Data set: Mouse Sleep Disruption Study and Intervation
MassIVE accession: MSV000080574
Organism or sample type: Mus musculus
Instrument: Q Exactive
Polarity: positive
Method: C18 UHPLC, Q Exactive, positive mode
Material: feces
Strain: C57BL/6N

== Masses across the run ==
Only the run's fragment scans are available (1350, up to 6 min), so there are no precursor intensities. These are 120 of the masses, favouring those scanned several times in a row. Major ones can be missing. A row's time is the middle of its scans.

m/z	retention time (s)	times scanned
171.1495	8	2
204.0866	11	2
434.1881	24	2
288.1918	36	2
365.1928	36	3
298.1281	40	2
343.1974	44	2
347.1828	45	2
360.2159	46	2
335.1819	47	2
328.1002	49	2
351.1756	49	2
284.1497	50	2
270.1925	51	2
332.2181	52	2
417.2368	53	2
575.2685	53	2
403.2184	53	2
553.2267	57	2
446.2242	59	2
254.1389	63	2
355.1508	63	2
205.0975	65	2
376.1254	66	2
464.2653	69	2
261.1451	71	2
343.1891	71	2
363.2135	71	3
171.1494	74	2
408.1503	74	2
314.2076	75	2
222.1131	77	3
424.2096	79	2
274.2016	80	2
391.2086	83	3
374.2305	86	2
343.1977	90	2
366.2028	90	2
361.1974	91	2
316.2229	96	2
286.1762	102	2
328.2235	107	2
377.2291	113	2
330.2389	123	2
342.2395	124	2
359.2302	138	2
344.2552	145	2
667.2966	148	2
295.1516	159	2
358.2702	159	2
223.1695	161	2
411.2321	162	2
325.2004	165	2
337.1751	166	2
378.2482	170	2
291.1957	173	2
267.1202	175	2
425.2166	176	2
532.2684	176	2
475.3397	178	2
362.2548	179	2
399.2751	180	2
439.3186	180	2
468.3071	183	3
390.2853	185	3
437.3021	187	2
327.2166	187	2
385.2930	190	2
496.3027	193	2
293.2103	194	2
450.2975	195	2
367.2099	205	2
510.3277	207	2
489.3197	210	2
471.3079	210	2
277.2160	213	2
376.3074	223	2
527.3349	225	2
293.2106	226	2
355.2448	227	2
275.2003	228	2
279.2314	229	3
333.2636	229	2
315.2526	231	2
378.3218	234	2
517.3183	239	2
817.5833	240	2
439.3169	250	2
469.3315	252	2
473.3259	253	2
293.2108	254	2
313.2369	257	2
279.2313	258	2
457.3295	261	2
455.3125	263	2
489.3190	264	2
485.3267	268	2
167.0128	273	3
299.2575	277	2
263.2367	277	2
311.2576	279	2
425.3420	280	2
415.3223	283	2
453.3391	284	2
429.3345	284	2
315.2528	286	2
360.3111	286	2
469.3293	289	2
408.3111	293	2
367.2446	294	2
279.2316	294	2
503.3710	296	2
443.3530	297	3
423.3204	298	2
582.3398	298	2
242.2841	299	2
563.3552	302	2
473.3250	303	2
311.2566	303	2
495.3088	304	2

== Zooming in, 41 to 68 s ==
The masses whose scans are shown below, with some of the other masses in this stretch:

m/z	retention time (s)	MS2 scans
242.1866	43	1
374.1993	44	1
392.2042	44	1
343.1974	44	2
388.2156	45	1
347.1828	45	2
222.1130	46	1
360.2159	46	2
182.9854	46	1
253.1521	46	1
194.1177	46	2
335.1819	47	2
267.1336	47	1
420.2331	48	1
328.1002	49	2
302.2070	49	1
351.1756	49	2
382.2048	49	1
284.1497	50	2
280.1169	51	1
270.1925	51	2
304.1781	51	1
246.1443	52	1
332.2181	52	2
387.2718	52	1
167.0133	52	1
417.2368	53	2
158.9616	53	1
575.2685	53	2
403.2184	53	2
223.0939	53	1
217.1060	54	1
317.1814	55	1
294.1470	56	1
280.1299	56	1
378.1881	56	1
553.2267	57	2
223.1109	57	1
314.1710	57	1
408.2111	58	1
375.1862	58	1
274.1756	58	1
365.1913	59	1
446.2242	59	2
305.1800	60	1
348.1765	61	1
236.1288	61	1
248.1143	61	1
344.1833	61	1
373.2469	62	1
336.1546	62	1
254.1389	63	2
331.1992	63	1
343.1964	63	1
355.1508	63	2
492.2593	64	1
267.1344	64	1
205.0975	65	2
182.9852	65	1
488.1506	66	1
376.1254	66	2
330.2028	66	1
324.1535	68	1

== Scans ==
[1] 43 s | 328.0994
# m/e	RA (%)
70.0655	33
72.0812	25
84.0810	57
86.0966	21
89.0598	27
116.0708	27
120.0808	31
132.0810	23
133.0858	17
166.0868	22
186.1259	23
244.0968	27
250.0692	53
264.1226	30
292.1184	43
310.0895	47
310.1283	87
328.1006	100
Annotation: Tentative composition C12H19NNaO8+. This scan alone may not settle the call. (p = 0.71).
Peaks: 70.0655 C4H8N+; 72.0812 C4H10N+; 84.0810 C5H10N+; 86.0966 C5H12N+; 89.0598 C4H9O2+; 116.0708 C5H10NO2+; 120.0808 C8H10N+; 132.0810 C9H10N+; 133.0858 C6H13O3+; 166.0868 C9H12NO2+; 250.0692 C10H13NNaO5+ (C2H6O3 lost); 310.0895 C12H17NNaO7+ (H2O lost); 328.1006 C12H19NNaO8+ (precursor)

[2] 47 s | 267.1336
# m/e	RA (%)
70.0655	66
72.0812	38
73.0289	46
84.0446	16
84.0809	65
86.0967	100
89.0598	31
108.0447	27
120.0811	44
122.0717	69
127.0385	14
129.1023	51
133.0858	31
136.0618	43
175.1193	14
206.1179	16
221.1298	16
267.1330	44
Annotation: Tentative composition C13H19N2O4+. (p = 0.53).
Peaks: 70.0655 C4H8N+; 72.0812 C4H10N+; 73.0289 C3H5O2+; 84.0446 C4H6NO+; 84.0809 C5H10N+; 86.0967 C5H12N+; 89.0598 C4H9O2+; 108.0447 C6H6NO+; 120.0811 C8H10N+; 122.0717 C8H10O+•; 127.0385 C6H7O3+; 129.1023 C6H13N2O+; 133.0858 C6H13O3+; 206.1179 C12H16NO2+ (CH3NO2 lost); 221.1298 C12H17N2O2+ (CH2O2 lost); 267.1330 C13H19N2O4+ (precursor)

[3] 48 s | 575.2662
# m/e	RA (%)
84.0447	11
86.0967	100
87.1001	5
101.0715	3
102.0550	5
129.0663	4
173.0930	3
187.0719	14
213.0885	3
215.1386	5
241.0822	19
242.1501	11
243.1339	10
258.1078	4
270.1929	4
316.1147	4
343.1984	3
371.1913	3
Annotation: Likely formula C23H38N6O11 ([M+H]+, ion C23H39N6O11+). (p = 0.96). Likely class: Polypeptides.
Peaks: 84.0447 C4H6NO+; 86.0967 C5H12N+; 102.0550 C4H8NO2+; 129.0663 C5H9N2O2+; 215.1386 C10H19N2O3+; 242.1501 C11H20N3O3+; 270.1929 C12H24N5O2+; 316.1147 C12H18N3O7+

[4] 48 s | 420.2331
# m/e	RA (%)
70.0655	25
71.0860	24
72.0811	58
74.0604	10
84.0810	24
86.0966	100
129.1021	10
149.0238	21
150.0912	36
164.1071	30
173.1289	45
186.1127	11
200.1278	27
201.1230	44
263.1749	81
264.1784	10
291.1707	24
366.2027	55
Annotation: Precursor loses 3 H2O to 366.2027. Fragments with one fitting formula: 86.0966 C5H12N+, 84.0810 C5H10N+, 74.0604 C3H8NO+, 72.0811 C4H10N+, 71.0860 C5H11+, 70.0655 C4H8N+. Often a marker: 86.0966 (leucine or isoleucine immonium), 84.0810 (lysine or pipecolate immonium), 70.0655 (proline immonium); isomers are possible.

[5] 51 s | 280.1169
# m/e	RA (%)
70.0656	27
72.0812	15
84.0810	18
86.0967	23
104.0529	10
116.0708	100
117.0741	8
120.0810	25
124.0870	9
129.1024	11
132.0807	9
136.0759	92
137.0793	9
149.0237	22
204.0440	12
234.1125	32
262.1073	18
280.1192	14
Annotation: Tentative composition C14H18NO5+. This scan alone may not settle the call. (p = 0.86).
Peaks: 70.0656 C4H8N+; 72.0812 C4H10N+; 84.0810 C5H10N+; 86.0967 C5H12N+; 116.0708 C5H10NO2+; 120.0810 C8H10N+; 132.0807 C9H10N+; 136.0759 C8H10NO+; 149.0237 C8H5O3+; 234.1125 C13H16NO3+ (CH2O2 lost); 262.1073 C14H16NO4+ (H2O lost); 280.1192 C14H18NO5+ (precursor)

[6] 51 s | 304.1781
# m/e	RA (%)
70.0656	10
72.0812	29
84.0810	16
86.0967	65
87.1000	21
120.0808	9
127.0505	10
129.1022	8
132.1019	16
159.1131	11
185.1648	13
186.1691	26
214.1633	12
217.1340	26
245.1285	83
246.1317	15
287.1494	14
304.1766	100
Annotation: Likely formula C15H21N5O2 ([M+H]+, ion C15H22N5O2+). (p = 0.82).
Peaks: 70.0656 C4H8N+; 72.0812 C4H10N+; 84.0810 C5H10N+; 86.0967 C5H12N+; 120.0808 C8H10N+; 127.0505 C5H7N2O2+; 129.1022 C6H13N2O+; 132.1019 C6H14NO2+; 159.1131 C7H15N2O2+; 217.1340 C13H17N2O+ (C2H5N3O lost); 245.1285 C14H17N2O2+ (CH5N3 lost); 287.1494 C15H19N4O2+ (NH3 lost); 304.1766 C15H22N5O2+ (precursor)
Structure candidates for C15H21N5O2 [M+H]+, most likely first: N=C(N)NCCCC1NC(=O)C(Cc2ccccc2)NC1=O 0.48; none of these 0.52

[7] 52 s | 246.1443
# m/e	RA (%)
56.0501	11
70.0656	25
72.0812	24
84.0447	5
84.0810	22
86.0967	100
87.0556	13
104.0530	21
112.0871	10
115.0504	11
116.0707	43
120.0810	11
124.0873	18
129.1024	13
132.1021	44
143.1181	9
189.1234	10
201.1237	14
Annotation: Likely formula C10H19N3O4 ([M+H]+, ion C10H20N3O4+). (p = 0.97). Likely class: Carboxylic acids and derivatives.
Peaks: 56.0501 C3H6N+; 70.0656 C4H8N+; 72.0812 C4H10N+; 84.0447 C4H6NO+; 84.0810 C5H10N+; 86.0967 C5H12N+; 87.0556 C3H7N2O+; 112.0871 C5H10N3+; 115.0504 C4H7N2O2+; 116.0707 C5H10NO2+; 120.0810 C8H10N+; 124.0873 C6H10N3+; 129.1024 C6H13N2O+; 132.1021 C6H14NO2+; 143.1181 C7H15N2O+; 189.1234 C8H17N2O3+ (C2H3NO lost); 201.1237 C9H17N2O3+ (CH3NO lost)
Structure candidates for C10H19N3O4 [M+H]+, most likely first: Gly-Gly-Ile, CCC(C)C(NC(=O)CNC(=O)CN)C(=O)O 0.11; Gly-Gly-Leu, CC(C)CC(NC(=O)CNC(=O)CN)C(=O)O 0.07; none of these 0.82

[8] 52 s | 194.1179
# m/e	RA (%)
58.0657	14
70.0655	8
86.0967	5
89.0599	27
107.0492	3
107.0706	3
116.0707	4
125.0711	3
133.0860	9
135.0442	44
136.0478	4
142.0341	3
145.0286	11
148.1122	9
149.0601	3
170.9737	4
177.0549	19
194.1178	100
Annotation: Composition C11H16NO2+; not identified further. (p = 0.93).
Peaks: 58.0657 C3H8N+; 70.0655 C4H8N+; 86.0967 C5H12N+; 107.0492 C7H7O+ (C4H9NO lost); 116.0707 C5H10NO2+ (C6H6 lost); 135.0442 C8H7O2+ (C3H9N lost); 148.1122 C10H14N+ (CH2O2 lost); 149.0601 C9H9O2+ (C2H7N lost); 194.1178 C11H16NO2+ (precursor)
Structure candidates for C11H16NO2 [M]+, most likely first: (4-carboxyphenyl)methyl-trimethylazanium, C[N+](C)(C)Cc1ccc(C(=O)O)cc1 0.10; none of these 0.90

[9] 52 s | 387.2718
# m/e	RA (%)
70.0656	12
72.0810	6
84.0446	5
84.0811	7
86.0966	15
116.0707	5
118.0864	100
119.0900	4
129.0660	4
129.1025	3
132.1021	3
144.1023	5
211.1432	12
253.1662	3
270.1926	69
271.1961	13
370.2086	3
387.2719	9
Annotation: Likely formula C17H34N6O4 ([M+H]+, ion C17H35N6O4+). (p = 0.85).
Peaks: 70.0656 C4H8N+; 72.0810 C4H10N+; 84.0446 C4H6NO+; 84.0811 C5H10N+; 86.0966 C5H12N+; 116.0707 C5H10NO2+; 118.0864 C5H12NO2+; 129.0660 C5H9N2O2+; 144.1023 C7H14NO2+; 270.1926 C12H24N5O2+; 387.2719 C17H35N6O4+ (precursor)

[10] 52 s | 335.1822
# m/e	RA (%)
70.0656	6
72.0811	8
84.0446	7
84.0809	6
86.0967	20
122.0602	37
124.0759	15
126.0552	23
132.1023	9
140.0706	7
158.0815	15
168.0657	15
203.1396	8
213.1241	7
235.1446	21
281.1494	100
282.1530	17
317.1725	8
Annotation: Likely formula C14H26N2O7 ([M+H]+, ion C14H27N2O7+). (p = 0.71).
Peaks: 70.0656 C4H8N+; 72.0811 C4H10N+; 84.0446 C4H6NO+; 84.0809 C5H10N+; 86.0967 C5H12N+; 122.0602 C7H8NO+; 124.0759 C7H10NO+; 126.0552 C6H8NO2+; 132.1023 C6H14NO2+; 140.0706 C7H10NO2+; 158.0815 C7H12NO3+; 168.0657 C8H10NO3+; 203.1396 C9H19N2O3+; 213.1241 C10H17N2O3+; 235.1446 C13H19N2O2+; 281.1494 C14H21N2O4+ (3 H2O lost); 317.1725 C14H25N2O6+ (H2O lost)

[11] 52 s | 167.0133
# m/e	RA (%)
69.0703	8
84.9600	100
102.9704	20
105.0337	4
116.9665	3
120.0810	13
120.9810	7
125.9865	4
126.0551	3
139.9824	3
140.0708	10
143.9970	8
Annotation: Reads as calcium adduct ion (CaC5H7N2O2+). (p = 0.86)

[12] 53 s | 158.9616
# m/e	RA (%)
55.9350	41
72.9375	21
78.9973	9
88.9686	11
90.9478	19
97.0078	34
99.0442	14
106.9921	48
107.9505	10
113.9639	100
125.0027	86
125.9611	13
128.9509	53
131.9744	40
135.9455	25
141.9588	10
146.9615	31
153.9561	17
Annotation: Reads as salt cluster ion. (p = 0.80)

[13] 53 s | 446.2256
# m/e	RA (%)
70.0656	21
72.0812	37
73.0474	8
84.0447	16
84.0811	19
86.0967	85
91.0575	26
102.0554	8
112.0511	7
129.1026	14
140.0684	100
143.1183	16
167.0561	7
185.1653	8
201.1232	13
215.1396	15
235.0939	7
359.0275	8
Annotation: Tentative composition C18H32N5O8+. Another ion of the same compound would help confirm this. (p = 0.81).
Peaks: 70.0656 C4H8N+; 72.0812 C4H10N+; 84.0447 C4H6NO+; 84.0811 C5H10N+; 86.0967 C5H12N+; 102.0554 C4H8NO2+; 112.0511 C4H6N3O+; 129.1026 C6H13N2O+; 140.0684 C5H8N4O+•; 143.1183 C7H15N2O+; 185.1653 C10H21N2O+; 201.1232 C9H17N2O3+; 215.1396 C10H19N2O3+; 235.0939 C8H15N2O6+

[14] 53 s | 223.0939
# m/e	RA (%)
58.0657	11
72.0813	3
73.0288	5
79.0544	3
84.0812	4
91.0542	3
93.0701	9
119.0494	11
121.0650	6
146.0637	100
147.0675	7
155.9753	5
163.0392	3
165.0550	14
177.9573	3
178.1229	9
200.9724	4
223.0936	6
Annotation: Composition C10H16NaO4+; not identified further. Another ion of the same compound would help confirm this. Some main peaks are unassigned, so the spectrum may be mixed.

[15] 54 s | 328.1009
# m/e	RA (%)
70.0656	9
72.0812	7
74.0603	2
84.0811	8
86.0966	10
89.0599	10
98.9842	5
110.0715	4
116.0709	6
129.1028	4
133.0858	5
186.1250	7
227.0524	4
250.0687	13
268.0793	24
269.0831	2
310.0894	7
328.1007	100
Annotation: Likely formula C12H19NO8 ([M+Na]+, ion C12H19NNaO8+). (p = 0.96).
Peaks: 70.0656 C4H8N+; 72.0812 C4H10N+; 74.0603 C3H8NO+; 84.0811 C5H10N+; 86.0966 C5H12N+; 89.0599 C4H9O2+; 116.0709 C5H10NO2+; 133.0858 C6H13O3+; 227.0524 C8H12NaO6+; 250.0687 C10H13NNaO5+ (C2H6O3 lost); 268.0793 C10H15NNaO6+ (C2H4O2 lost); 310.0894 C12H17NNaO7+ (H2O lost); 328.1007 C12H19NNaO8+ (precursor)

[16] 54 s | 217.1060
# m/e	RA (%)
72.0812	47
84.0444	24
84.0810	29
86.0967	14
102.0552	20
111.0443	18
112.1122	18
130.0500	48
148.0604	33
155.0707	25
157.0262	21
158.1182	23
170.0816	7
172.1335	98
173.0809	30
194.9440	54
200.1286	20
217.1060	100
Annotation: Fragments with one fitting formula: 112.1122 C7H14N+, 86.0967 C5H12N+, 84.0810 C5H10N+, 84.0444 C4H6NO+, 72.0812 C4H10N+. Often a marker: 84.0810 (lysine or pipecolate immonium), 84.0444 (glutamate or glutamine fragment); isomers are possible.

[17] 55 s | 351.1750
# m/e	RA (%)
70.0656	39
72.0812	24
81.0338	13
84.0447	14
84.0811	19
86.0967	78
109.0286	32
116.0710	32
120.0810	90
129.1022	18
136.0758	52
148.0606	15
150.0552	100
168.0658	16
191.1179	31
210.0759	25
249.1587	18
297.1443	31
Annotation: Tentative composition C14H27N2O8+. (p = 0.57).
Peaks: 70.0656 C4H8N+; 72.0812 C4H10N+; 81.0338 C5H5O+; 84.0447 C4H6NO+; 84.0811 C5H10N+; 86.0967 C5H12N+; 109.0286 C6H5O2+; 116.0710 C5H10NO2+; 120.0810 C8H10N+; 129.1022 C6H13N2O+; 136.0758 C8H10NO+; 148.0606 C5H10NO4+; 150.0552 C8H8NO2+; 168.0658 C8H10NO3+; 191.1179 C11H15N2O+; 297.1443 C14H21N2O5+ (3 H2O lost)

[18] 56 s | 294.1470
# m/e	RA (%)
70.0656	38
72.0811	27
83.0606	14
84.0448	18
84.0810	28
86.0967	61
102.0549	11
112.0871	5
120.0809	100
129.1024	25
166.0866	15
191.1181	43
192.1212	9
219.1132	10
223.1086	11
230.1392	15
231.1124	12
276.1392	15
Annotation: Tentative composition C14H20N3O4+. This scan alone may not settle the call. (p = 0.60).
Peaks: 70.0656 C4H8N+; 72.0811 C4H10N+; 83.0606 C4H7N2+; 84.0448 C4H6NO+; 84.0810 C5H10N+; 86.0967 C5H12N+; 102.0549 C4H8NO2+; 112.0871 C5H10N3+; 120.0809 C8H10N+; 129.1024 C6H13N2O+; 166.0866 C9H12NO2+; 191.1181 C11H15N2O+; 219.1132 C12H15N2O2+ (C2H5NO2 lost); 223.1086 C11H15N2O3+ (C3H5NO lost); 231.1124 C13H15N2O2+ (CH5NO2 lost)
Structure candidates for C14H19N3O4 [M+H]+, most likely first: Gln-Phe, NC(=O)CCC(N)C(=O)NC(Cc1ccccc1)C(=O)O 0.33; none of these 0.67

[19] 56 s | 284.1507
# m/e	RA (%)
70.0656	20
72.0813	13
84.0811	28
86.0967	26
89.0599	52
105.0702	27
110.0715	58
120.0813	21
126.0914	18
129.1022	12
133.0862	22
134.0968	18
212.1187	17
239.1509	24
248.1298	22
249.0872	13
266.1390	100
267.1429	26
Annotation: Likely formula C14H21NO5 ([M+H]+, ion C14H22NO5+). This scan alone may not settle the call. (p = 0.80).
Peaks: 70.0656 C4H8N+; 72.0813 C4H10N+; 84.0811 C5H10N+; 86.0967 C5H12N+; 89.0599 C4H9O2+; 105.0702 C8H9+; 120.0813 C8H10N+; 126.0914 C7H12NO+; 133.0862 C6H13O3+; 134.0968 C9H12N+; 239.1509 C13H21NO3+•; 248.1298 C14H18NO3+ (2 H2O lost); 266.1390 C14H20NO4+ (H2O lost)

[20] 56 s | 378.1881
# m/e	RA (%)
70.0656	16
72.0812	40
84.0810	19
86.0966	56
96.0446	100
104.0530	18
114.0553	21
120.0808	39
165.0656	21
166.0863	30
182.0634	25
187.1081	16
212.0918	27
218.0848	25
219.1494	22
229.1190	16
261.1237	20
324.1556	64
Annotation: Precursor loses 3 H2O to 324.1556. Fragments with one fitting formula: 120.0808 C8H10N+, 114.0553 C5H8NO2+, 86.0966 C5H12N+, 84.0810 C5H10N+, 72.0812 C4H10N+, 70.0656 C4H8N+. Often a marker: 120.0808 (phenylalanine immonium), 86.0966 (leucine or isoleucine immonium), 84.0810 (lysine or pipecolate immonium); isomers are possible.

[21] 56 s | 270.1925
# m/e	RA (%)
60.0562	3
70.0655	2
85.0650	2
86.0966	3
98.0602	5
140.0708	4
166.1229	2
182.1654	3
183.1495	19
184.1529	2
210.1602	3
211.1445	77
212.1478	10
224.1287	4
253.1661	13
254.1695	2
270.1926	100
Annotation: [M+H]+ of C12H23N5O2; a weak lead is cyclo(L-Leu-Arg), CC(C)CC1NC(=O)C(CCCNC(=N)N)NC1=O or something close to it. (p = 0.51).
Peaks: 98.0602 C5H8NO+; 140.0708 C7H10NO2+; 183.1495 C10H19N2O+ (C2H5N3O lost); 211.1445 C11H19N2O2+ (CH5N3 lost); 253.1661 C12H21N4O2+ (NH3 lost); 270.1926 C12H24N5O2+ (precursor)
Structure candidates for C12H23N5O2 [M+H]+, most likely first: cyclo(L-Leu-Arg), CC(C)CC1NC(=O)C(CCCNC(=N)N)NC1=O 0.36; CCC(C)C1NC(=O)C(CCCNC(=N)N)NC1=O (in silico) 0.08; none of these 0.56

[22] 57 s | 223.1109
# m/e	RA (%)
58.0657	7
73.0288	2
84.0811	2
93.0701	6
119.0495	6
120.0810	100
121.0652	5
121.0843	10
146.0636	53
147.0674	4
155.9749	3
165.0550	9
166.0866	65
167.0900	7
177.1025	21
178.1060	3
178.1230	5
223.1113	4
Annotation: Fragments with one fitting formula: 93.0701 C7H9+, 58.0657 C3H8N+.

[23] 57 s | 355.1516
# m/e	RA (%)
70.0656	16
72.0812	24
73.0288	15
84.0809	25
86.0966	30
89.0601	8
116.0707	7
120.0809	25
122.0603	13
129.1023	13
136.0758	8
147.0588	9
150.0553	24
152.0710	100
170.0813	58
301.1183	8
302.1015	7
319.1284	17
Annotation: Likely formula C16H22N2O7 ([M+H]+, ion C16H23N2O7+). (p = 0.80).
Peaks: 70.0656 C4H8N+; 72.0812 C4H10N+; 73.0288 C3H5O2+; 84.0809 C5H10N+; 86.0966 C5H12N+; 89.0601 C4H9O2+; 116.0707 C5H10NO2+; 120.0809 C8H10N+; 122.0603 C7H8NO+; 129.1023 C6H13N2O+; 136.0758 C8H10NO+; 150.0553 C8H8NO2+; 152.0710 C8H10NO2+; 170.0813 C8H12NO3+; 301.1183 C16H17N2O4+ (3 H2O lost); 302.1015 C16H16NO5+ (2 H2O + NH3 lost); 319.1284 C16H19N2O5+ (2 H2O lost)

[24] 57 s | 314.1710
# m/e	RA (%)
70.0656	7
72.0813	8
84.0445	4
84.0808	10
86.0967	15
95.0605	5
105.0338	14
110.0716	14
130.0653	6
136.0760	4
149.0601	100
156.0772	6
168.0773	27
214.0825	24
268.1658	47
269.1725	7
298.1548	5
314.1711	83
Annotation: Tentative composition C14H24N3O5+. Another ion of the same compound would help confirm this. (p = 0.64).
Peaks: 70.0656 C4H8N+; 72.0813 C4H10N+; 84.0445 C4H6NO+; 84.0808 C5H10N+; 86.0967 C5H12N+; 95.0605 C5H7N2+; 105.0338 C7H5O+; 110.0716 C5H8N3+; 130.0653 C9H8N+; 136.0760 C8H10NO+; 149.0601 C9H9O2+; 156.0772 C6H10N3O2+; 168.0773 C7H10N3O2+; 214.0825 C8H12N3O4+; 268.1658 C13H22N3O3+ (CH2O2 lost); 314.1711 C14H24N3O5+ (precursor)

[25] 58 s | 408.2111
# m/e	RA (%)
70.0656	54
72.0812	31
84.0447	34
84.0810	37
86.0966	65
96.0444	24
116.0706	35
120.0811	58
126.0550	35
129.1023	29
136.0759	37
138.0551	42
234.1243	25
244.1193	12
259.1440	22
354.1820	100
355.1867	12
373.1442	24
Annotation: Fragments with one fitting formula: 120.0811 C8H10N+, 116.0706 C5H10NO2+, 86.0966 C5H12N+, 84.0810 C5H10N+, 84.0447 C4H6NO+, 72.0812 C4H10N+, 70.0656 C4H8N+. Often a marker: 120.0811 (phenylalanine immonium), 86.0966 (leucine or isoleucine immonium), 84.0810 (lysine or pipecolate immonium); isomers are possible.

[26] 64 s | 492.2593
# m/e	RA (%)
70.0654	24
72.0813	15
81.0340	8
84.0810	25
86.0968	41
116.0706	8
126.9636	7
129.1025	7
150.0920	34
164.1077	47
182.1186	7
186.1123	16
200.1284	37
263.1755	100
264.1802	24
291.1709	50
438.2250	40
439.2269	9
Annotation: Fragments with one fitting formula: 164.1077 C10H14NO+, 150.0920 C9H12NO+, 116.0706 C5H10NO2+, 86.0968 C5H12N+, 84.0810 C5H10N+, 81.0340 C5H5O+, 72.0813 C4H10N+, 70.0654 C4H8N+. Often a marker: 86.0968 (leucine or isoleucine immonium), 84.0810 (lysine or pipecolate immonium), 70.0654 (proline immonium); isomers are possible.

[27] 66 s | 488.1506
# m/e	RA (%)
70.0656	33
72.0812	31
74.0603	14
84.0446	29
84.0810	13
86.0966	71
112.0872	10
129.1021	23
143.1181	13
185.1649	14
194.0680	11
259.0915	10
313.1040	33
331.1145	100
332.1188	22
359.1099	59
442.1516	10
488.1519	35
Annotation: Tentative composition C20H22N7O8+. (p = 0.59).
Peaks: 70.0656 C4H8N+; 72.0812 C4H10N+; 74.0603 C3H8NO+; 84.0446 C4H6NO+; 84.0810 C5H10N+; 86.0966 C5H12N+; 112.0872 C5H10N3+; 129.1021 C6H13N2O+; 143.1181 C7H15N2O+; 194.0680 C7H8N5O2+; 359.1099 C15H15N6O5+; 488.1519 C20H22N7O8+ (precursor)

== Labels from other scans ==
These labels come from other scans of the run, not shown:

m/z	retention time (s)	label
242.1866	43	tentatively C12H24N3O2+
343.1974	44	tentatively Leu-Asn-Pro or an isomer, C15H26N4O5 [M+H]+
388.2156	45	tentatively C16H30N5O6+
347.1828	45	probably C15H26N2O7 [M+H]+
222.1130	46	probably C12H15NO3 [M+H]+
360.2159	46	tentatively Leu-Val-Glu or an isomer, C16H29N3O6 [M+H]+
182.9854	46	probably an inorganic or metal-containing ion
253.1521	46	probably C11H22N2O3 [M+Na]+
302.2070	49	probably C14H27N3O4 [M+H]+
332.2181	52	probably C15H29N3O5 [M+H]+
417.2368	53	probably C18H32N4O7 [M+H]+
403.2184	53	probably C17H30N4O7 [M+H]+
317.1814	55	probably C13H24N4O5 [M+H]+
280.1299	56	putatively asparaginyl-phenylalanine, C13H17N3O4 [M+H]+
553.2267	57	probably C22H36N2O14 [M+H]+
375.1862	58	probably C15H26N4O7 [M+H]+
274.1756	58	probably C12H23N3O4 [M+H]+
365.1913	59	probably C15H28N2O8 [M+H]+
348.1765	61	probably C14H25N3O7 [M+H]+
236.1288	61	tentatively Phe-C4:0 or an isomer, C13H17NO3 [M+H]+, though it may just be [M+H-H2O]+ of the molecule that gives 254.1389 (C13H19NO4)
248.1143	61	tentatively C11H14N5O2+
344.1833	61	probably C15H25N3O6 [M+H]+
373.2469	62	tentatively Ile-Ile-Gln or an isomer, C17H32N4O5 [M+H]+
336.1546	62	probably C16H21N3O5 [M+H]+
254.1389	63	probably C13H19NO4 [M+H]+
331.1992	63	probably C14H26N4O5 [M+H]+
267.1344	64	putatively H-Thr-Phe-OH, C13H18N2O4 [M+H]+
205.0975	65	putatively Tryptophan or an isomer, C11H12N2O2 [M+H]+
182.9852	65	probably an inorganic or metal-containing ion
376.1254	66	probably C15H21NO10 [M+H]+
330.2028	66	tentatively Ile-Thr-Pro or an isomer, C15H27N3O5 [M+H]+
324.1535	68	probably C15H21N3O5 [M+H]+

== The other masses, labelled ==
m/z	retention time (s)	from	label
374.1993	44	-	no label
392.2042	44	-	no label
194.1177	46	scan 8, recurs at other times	C11H16NO2+ (perhaps background, or a peak's tail)
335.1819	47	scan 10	probably C14H26N2O7 [M+H]+
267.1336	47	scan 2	tentatively C13H19N2O4+
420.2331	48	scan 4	no label
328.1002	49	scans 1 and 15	probably C12H19NO8 [M+Na]+
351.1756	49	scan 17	tentatively C14H27N2O8+
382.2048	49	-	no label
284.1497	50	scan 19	probably C14H21NO5 [M+H]+
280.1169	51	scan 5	tentatively C14H18NO5+
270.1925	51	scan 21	tentatively cyclo(L-Leu-Arg) or an isomer, C12H23N5O2 [M+H]+
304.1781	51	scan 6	probably C15H21N5O2 [M+H]+
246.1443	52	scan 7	probably C10H19N3O4 [M+H]+
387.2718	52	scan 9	probably C17H34N6O4 [M+H]+
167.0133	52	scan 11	probably a calcium adduct ion
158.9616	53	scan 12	probably a salt cluster ion
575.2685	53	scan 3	probably C23H38N6O11 [M+H]+
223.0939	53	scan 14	probably C10H16NaO4+ (the spectrum may be mixed)
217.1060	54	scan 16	no label
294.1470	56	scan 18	tentatively C14H20N3O4+
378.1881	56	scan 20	no label
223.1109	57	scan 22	no label
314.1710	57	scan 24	tentatively C14H24N3O5+
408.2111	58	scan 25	no label
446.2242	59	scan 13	tentatively C18H32N5O8+
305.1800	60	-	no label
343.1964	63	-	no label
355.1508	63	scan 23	probably C16H22N2O7 [M+H]+
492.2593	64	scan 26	no label
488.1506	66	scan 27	tentatively C20H22N7O8+